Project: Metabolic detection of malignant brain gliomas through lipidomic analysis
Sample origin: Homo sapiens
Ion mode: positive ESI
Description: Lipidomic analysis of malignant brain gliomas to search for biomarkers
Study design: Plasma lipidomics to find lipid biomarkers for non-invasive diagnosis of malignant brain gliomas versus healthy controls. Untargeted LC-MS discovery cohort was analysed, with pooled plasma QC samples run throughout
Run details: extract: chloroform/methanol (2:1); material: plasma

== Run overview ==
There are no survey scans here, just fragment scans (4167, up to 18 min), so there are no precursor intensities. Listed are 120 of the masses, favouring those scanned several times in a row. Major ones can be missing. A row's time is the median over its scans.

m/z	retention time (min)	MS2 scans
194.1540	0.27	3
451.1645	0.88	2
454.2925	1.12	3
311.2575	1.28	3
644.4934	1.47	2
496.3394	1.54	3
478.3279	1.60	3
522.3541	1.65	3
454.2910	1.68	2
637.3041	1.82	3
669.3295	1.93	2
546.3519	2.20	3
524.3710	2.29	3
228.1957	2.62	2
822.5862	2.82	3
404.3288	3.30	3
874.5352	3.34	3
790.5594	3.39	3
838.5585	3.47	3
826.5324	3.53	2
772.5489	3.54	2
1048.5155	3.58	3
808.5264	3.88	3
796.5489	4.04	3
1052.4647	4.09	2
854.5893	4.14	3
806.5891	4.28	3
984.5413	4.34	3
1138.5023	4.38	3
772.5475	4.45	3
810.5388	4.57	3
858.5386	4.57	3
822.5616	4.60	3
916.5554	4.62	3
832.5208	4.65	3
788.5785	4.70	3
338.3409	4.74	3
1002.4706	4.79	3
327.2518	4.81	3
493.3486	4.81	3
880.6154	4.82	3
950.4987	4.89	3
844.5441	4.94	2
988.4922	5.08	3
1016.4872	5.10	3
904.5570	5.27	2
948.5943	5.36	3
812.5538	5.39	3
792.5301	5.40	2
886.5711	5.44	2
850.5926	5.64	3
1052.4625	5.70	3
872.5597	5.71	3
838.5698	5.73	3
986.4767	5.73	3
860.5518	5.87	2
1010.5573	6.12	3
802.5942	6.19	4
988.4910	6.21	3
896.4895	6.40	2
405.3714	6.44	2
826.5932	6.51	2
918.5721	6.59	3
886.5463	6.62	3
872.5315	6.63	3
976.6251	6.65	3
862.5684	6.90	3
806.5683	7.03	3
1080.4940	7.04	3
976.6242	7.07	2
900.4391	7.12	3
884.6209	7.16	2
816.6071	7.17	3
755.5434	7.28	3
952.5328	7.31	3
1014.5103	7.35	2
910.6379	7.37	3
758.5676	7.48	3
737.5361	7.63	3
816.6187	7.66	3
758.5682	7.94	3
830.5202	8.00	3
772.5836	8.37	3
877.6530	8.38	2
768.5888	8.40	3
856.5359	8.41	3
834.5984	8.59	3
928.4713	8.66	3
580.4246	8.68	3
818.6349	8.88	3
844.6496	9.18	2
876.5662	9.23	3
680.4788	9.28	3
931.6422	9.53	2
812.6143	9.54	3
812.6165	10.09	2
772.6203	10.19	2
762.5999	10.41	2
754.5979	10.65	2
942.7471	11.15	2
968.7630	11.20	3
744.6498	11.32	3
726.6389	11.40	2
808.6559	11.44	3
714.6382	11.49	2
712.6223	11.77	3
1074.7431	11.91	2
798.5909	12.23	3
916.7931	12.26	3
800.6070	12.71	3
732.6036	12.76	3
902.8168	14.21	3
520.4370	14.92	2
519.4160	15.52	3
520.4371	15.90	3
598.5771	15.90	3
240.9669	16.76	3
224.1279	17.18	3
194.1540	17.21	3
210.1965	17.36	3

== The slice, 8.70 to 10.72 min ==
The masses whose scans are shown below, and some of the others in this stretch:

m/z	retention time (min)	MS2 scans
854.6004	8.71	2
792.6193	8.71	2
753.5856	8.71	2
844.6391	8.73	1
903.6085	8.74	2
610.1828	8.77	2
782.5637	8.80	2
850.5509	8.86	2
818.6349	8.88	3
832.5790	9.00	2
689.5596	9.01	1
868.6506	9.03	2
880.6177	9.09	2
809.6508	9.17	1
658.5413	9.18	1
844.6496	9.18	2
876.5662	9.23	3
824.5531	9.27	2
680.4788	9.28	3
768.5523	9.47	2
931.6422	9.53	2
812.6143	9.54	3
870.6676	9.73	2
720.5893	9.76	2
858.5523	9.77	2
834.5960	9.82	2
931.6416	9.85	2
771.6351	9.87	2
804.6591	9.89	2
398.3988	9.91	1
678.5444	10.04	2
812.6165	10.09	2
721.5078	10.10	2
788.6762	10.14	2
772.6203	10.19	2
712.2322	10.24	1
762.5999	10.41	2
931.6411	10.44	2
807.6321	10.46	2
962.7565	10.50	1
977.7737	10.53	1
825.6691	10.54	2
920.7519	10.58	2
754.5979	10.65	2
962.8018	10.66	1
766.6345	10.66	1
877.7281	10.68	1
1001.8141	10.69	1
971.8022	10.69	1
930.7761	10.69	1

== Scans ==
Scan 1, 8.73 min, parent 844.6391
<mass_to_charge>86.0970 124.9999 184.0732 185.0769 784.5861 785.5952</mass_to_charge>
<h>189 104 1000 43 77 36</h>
Ion formula probably C47H91NO9P+. Likely class: Glycerophospholipids.
Assigned peaks: 86.0970 C5H12N+ | 124.9999 C2H6O4P+ | 784.5861 C44H83NO8P+ loss of C3H8O

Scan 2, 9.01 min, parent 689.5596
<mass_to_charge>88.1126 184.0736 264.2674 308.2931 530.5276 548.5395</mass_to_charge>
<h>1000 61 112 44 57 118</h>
Composition C38H78N2O6P+; not identified further. Likely class: Organic phosphoric acids and derivatives.
Assigned peaks: 88.1126 C5H14N+ | 548.5395 C36H70NO2+

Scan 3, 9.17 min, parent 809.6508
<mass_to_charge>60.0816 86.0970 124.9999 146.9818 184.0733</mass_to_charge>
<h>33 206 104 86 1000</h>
Lipid SM 42:4;O2 (C47H89N2O6P, [M+H]+); chains and positions are not fixed. This ion alone may not settle the call.
Assigned peaks: 86.0970 C5H12N+ | 124.9999 C2H6O4P+

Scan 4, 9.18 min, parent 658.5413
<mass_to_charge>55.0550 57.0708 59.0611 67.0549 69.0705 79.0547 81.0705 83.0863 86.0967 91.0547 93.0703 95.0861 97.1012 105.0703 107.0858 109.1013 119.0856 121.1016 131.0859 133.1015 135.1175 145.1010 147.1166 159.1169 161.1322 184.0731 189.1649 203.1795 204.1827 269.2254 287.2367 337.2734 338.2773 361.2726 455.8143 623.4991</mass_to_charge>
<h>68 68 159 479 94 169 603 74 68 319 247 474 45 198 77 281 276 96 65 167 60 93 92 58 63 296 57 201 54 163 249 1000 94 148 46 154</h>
Composition C41H72NO5+; not identified further. Likely class: Glycerolipids.
Assigned peaks: 55.0550 C4H7+ | 57.0708 C4H9+ | 67.0549 C5H7+ | 69.0705 C5H9+ | 79.0547 C6H7+ | 81.0705 C6H9+ | 83.0863 C6H11+ | 91.0547 C7H7+ | 93.0703 C7H9+ | 95.0861 C7H11+ | 97.1012 C7H13+ | 105.0703 C8H9+ | 107.0858 C8H11+ | 109.1013 C8H13+ | 119.0856 C9H11+ | 121.1016 C9H13+ | 131.0859 C10H11+ | 133.1015 C10H13+ | 135.1175 C10H15+ | 145.1010 C11H13+ | 147.1166 C11H15+ | 159.1169 C12H15+ | 161.1322 C12H17+ | 189.1649 C14H21+ | 203.1795 C15H23+ | 287.2367 C20H31O+ | 337.2734 C21H37O3+ | 361.2726 C23H37O3+

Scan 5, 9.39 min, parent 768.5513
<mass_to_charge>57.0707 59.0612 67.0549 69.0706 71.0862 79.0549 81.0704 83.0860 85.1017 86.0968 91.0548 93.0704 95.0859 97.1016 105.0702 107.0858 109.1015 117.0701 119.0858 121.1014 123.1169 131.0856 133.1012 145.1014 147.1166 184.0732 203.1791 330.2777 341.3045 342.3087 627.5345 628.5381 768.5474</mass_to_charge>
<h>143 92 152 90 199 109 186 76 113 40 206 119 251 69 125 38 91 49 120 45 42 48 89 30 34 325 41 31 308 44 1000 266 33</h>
Composition C43H79NO8P+; not identified further.
Assigned peaks: 57.0707 C4H9+ | 67.0549 C5H7+ | 69.0706 C5H9+ | 71.0862 C5H11+ | 79.0549 C6H7+ | 81.0704 C6H9+ | 83.0860 C6H11+ | 85.1017 C6H13+ | 86.0968 C5H12N+ | 91.0548 C7H7+ | 93.0704 C7H9+ | 95.0859 C7H11+ | 97.1016 C7H13+ | 105.0702 C8H9+ | 109.1015 C8H13+ | 117.0701 C9H9+ | 119.0858 C9H11+ | 121.1014 C9H13+ | 123.1169 C9H15+ | 131.0856 C10H11+ | 133.1012 C10H13+ | 203.1791 C15H23+ | 341.3045 C21H41O3+ | 627.5345 C41H71O4+ | 768.5474 precursor

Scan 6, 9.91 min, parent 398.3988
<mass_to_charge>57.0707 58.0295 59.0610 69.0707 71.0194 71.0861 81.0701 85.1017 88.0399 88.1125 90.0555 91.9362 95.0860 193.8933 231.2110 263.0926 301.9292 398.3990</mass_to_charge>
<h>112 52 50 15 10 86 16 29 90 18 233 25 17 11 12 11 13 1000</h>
Likely formula C25H51NO2 ([M+H]+, ion C25H52NO2+).
Assigned peaks: 57.0707 C4H9+ | 58.0295 C2H4NO+ | 69.0707 C5H9+ | 71.0861 C5H11+ | 81.0701 C6H9+ | 85.1017 C6H13+ | 88.0399 C3H6NO2+ | 88.1125 C5H14N+ | 90.0555 C3H8NO2+ | 95.0860 C7H11+ | 398.3990 precursor

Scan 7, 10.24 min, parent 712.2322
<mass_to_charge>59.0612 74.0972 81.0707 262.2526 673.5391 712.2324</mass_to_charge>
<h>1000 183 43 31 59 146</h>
By mass alone: 74.0972 C4H12N+, 59.0612 C2H7N2+.

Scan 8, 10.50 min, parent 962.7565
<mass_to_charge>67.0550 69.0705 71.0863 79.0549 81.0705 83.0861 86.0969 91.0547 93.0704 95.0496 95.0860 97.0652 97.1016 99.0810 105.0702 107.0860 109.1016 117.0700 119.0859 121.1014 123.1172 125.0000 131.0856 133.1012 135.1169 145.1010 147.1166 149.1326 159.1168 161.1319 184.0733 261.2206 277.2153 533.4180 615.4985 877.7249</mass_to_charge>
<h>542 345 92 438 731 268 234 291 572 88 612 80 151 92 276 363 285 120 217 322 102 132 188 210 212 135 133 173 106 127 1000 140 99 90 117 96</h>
By mass alone: 159.1168 C12H15+, 149.1326 C11H17+, 147.1166 C11H15+, 145.1010 C11H13+, 135.1169 C10H15+, 133.1012 C10H13+, 131.0856 C10H11+, 123.1172 C9H15+, 121.1014 C9H13+, 119.0859 C9H11+, 117.0700 C9H9+, 109.1016 C8H13+, 107.0860 C8H11+, 105.0702 C8H9+, 99.0810 C6H11O+, 97.1016 C7H13+, 95.0860 C7H11+, 93.0704 C7H9+, 91.0547 C7H7+, 86.0969 C5H12N+, 83.0861 C6H11+, 81.0705 C6H9+, 79.0549 C6H7+, 71.0863 C5H11+, 69.0705 C5H9+, 67.0550 C5H7+. Commonly read as 91.0547 (benzyl or tropylium), though other structures fit.

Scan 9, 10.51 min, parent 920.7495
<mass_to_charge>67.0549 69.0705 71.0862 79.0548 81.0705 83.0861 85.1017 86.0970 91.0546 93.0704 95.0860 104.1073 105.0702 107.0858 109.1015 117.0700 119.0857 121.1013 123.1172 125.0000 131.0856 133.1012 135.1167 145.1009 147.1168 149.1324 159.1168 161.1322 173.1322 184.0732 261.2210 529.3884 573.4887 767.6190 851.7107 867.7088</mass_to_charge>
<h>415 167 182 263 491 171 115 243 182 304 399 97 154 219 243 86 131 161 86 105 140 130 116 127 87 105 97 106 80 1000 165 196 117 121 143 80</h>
By mass alone: 161.1322 C12H17+, 159.1168 C12H15+, 149.1324 C11H17+, 147.1168 C11H15+, 145.1009 C11H13+, 135.1167 C10H15+, 133.1012 C10H13+, 131.0856 C10H11+, 123.1172 C9H15+, 121.1013 C9H13+, 119.0857 C9H11+, 117.0700 C9H9+, 109.1015 C8H13+, 107.0858 C8H11+, 105.0702 C8H9+, 104.1073 C5H14NO+, 95.0860 C7H11+, 93.0704 C7H9+, 91.0546 C7H7+, 86.0970 C5H12N+, 85.1017 C6H13+, 83.0861 C6H11+, 81.0705 C6H9+, 79.0548 C6H7+, 71.0862 C5H11+, 69.0705 C5H9+, 67.0549 C5H7+. Commonly read as 91.0546 (benzyl or tropylium), though other structures fit.

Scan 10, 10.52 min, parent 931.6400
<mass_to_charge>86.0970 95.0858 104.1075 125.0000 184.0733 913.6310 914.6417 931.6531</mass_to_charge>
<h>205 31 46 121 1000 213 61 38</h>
Losses from the precursor: H2O to 913.6310. By mass alone: 86.0970 C5H12N+.

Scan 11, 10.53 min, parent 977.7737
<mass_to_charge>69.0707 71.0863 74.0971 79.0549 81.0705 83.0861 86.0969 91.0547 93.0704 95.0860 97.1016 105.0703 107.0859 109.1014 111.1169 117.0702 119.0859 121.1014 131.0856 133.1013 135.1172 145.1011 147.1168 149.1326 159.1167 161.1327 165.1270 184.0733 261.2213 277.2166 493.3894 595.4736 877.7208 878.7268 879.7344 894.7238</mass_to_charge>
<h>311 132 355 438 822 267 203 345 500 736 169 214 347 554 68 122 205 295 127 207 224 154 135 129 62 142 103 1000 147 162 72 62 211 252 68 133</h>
By mass alone: 161.1327 C12H17+, 159.1167 C12H15+, 149.1326 C11H17+, 147.1168 C11H15+, 145.1011 C11H13+, 135.1172 C10H15+, 133.1013 C10H13+, 131.0856 C10H11+, 121.1014 C9H13+, 119.0859 C9H11+, 117.0702 C9H9+, 111.1169 C8H15+, 109.1014 C8H13+, 107.0859 C8H11+, 105.0703 C8H9+, 97.1016 C7H13+, 95.0860 C7H11+, 93.0704 C7H9+, 91.0547 C7H7+, 86.0969 C5H12N+, 83.0861 C6H11+, 81.0705 C6H9+, 79.0549 C6H7+, 74.0971 C4H12N+, 71.0863 C5H11+, 69.0707 C5H9+. Commonly read as 91.0547 (benzyl or tropylium), though other structures fit.

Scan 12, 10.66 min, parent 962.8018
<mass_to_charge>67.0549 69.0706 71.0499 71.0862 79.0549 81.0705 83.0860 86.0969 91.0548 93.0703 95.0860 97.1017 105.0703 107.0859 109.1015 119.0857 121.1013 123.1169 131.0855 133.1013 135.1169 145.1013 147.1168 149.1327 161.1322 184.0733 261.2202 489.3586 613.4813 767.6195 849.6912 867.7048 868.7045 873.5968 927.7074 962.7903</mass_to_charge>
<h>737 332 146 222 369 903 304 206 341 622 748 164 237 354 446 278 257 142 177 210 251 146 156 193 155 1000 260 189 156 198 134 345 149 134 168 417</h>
By mass alone: 161.1322 C12H17+, 149.1327 C11H17+, 147.1168 C11H15+, 145.1013 C11H13+, 135.1169 C10H15+, 133.1013 C10H13+, 131.0855 C10H11+, 123.1169 C9H15+, 121.1013 C9H13+, 119.0857 C9H11+, 109.1015 C8H13+, 107.0859 C8H11+, 105.0703 C8H9+, 97.1017 C7H13+, 95.0860 C7H11+, 93.0703 C7H9+, 91.0548 C7H7+, 86.0969 C5H12N+, 83.0860 C6H11+, 81.0705 C6H9+, 79.0549 C6H7+, 71.0862 C5H11+, 71.0499 C4H7O+, 69.0706 C5H9+, 67.0549 C5H7+. Commonly read as 91.0548 (benzyl or tropylium), though other structures fit.

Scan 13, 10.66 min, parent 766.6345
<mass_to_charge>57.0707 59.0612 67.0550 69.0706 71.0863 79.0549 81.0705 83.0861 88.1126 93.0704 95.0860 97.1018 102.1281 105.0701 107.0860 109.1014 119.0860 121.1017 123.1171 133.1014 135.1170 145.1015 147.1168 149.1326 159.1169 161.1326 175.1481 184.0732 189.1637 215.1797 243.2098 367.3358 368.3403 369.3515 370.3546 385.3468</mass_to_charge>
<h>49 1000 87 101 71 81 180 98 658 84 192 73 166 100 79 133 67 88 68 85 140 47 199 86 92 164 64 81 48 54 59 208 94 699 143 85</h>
By mass alone: 161.1326 C12H17+, 159.1169 C12H15+, 149.1326 C11H17+, 147.1168 C11H15+, 135.1170 C10H15+, 133.1014 C10H13+, 123.1171 C9H15+, 121.1017 C9H13+, 119.0860 C9H11+, 109.1014 C8H13+, 107.0860 C8H11+, 105.0701 C8H9+, 102.1281 C6H16N+, 97.1018 C7H13+, 95.0860 C7H11+, 93.0704 C7H9+, 88.1126 C5H14N+, 83.0861 C6H11+, 81.0705 C6H9+, 79.0549 C6H7+, 71.0863 C5H11+, 69.0706 C5H9+, 67.0550 C5H7+, 59.0612 C2H7N2+.

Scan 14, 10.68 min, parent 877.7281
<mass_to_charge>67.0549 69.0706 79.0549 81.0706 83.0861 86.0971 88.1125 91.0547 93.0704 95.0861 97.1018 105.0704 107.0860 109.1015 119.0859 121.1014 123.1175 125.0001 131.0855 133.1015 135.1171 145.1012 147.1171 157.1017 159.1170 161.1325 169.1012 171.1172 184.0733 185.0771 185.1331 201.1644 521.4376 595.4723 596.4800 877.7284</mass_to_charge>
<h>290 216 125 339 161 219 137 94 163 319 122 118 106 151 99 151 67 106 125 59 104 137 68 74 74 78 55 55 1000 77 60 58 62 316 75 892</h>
Ion formula probably C49H100N2O8P+. The selected precursor is its M+2 isotope peak.

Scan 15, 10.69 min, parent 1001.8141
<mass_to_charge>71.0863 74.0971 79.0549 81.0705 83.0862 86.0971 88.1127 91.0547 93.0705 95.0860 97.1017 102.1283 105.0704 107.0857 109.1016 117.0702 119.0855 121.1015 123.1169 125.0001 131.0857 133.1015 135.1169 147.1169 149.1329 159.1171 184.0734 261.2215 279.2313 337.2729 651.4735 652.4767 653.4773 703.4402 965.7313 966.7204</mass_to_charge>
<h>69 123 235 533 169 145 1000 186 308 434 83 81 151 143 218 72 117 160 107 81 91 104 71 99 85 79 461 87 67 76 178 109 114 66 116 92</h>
By mass alone: 159.1171 C12H15+, 149.1329 C11H17+, 147.1169 C11H15+, 135.1169 C10H15+, 133.1015 C10H13+, 131.0857 C10H11+, 123.1169 C9H15+, 121.1015 C9H13+, 119.0855 C9H11+, 117.0702 C9H9+, 109.1016 C8H13+, 107.0857 C8H11+, 105.0704 C8H9+, 102.1283 C6H16N+, 97.1017 C7H13+, 95.0860 C7H11+, 93.0705 C7H9+, 91.0547 C7H7+, 88.1127 C5H14N+, 86.0971 C5H12N+, 83.0862 C6H11+, 81.0705 C6H9+, 79.0549 C6H7+, 74.0971 C4H12N+, 71.0863 C5H11+. Commonly read as 91.0547 (benzyl or tropylium), though other structures fit.

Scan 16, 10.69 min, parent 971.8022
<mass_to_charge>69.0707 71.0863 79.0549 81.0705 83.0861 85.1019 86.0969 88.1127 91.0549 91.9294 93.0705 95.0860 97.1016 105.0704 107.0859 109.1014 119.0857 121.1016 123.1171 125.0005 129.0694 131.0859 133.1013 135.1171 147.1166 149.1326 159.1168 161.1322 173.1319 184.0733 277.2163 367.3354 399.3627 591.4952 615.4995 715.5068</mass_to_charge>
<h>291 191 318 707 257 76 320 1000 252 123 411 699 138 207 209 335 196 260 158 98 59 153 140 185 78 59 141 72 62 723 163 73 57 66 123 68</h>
By mass alone: 161.1322 C12H17+, 159.1168 C12H15+, 149.1326 C11H17+, 147.1166 C11H15+, 135.1171 C10H15+, 133.1013 C10H13+, 131.0859 C10H11+, 123.1171 C9H15+, 121.1016 C9H13+, 119.0857 C9H11+, 109.1014 C8H13+, 107.0859 C8H11+, 105.0704 C8H9+, 97.1016 C7H13+, 95.0860 C7H11+, 93.0705 C7H9+, 91.0549 C7H7+, 88.1127 C5H14N+, 86.0969 C5H12N+, 85.1019 C6H13+, 83.0861 C6H11+, 81.0705 C6H9+, 79.0549 C6H7+, 71.0863 C5H11+, 69.0707 C5H9+. Commonly read as 91.0549 (benzyl or tropylium), though other structures fit.

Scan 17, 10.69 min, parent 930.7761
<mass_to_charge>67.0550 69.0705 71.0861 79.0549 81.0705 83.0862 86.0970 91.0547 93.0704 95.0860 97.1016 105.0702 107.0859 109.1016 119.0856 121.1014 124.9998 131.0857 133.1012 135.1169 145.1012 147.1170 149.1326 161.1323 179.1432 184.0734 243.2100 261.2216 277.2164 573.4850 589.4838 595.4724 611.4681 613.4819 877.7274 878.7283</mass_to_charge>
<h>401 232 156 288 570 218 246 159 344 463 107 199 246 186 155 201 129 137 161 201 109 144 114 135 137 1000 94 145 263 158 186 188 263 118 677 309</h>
By mass alone: 161.1323 C12H17+, 149.1326 C11H17+, 147.1170 C11H15+, 145.1012 C11H13+, 135.1169 C10H15+, 133.1012 C10H13+, 131.0857 C10H11+, 121.1014 C9H13+, 119.0856 C9H11+, 109.1016 C8H13+, 107.0859 C8H11+, 105.0702 C8H9+, 97.1016 C7H13+, 95.0860 C7H11+, 93.0704 C7H9+, 91.0547 C7H7+, 86.0970 C5H12N+, 83.0862 C6H11+, 81.0705 C6H9+, 79.0549 C6H7+, 71.0861 C5H11+, 69.0705 C5H9+, 67.0550 C5H7+. Commonly read as 91.0547 (benzyl or tropylium), though other structures fit.

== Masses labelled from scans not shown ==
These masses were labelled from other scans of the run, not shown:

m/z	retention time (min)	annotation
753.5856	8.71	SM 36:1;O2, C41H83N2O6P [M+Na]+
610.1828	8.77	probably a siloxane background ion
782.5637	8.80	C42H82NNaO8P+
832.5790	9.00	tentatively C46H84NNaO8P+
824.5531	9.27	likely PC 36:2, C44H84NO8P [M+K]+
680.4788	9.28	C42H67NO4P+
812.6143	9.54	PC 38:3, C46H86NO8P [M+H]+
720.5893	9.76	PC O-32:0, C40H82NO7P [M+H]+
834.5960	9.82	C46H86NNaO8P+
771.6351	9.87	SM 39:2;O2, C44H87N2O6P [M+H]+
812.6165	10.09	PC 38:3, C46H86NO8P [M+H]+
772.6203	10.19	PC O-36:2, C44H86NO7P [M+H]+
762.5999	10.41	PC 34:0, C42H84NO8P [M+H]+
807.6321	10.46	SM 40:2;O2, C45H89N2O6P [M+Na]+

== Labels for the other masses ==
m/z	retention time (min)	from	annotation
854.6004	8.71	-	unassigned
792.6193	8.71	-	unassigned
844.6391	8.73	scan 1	tentatively C47H91NO9P+
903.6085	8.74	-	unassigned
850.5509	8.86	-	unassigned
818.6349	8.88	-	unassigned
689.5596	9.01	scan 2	C38H78N2O6P+
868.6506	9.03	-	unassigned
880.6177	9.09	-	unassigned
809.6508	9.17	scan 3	likely SM 42:4;O2, C47H89N2O6P [M+H]+
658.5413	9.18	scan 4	C41H72NO5+
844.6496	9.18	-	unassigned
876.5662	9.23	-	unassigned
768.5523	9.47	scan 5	C43H79NO8P+
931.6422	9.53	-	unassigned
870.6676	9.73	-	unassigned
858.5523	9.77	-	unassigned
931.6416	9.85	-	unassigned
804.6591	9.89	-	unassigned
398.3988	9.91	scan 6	probably C25H51NO2 [M+H]+
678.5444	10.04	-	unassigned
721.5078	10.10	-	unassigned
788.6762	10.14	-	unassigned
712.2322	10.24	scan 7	unassigned
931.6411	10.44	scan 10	unassigned
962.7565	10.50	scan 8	unassigned
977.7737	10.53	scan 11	unassigned
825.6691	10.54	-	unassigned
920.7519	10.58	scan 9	unassigned
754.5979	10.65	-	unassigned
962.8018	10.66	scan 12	unassigned
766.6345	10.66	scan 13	unassigned
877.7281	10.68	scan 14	perhaps an isotope peak of C49H100N2O8P+
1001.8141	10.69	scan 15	unassigned
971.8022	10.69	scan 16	unassigned
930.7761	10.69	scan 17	unassigned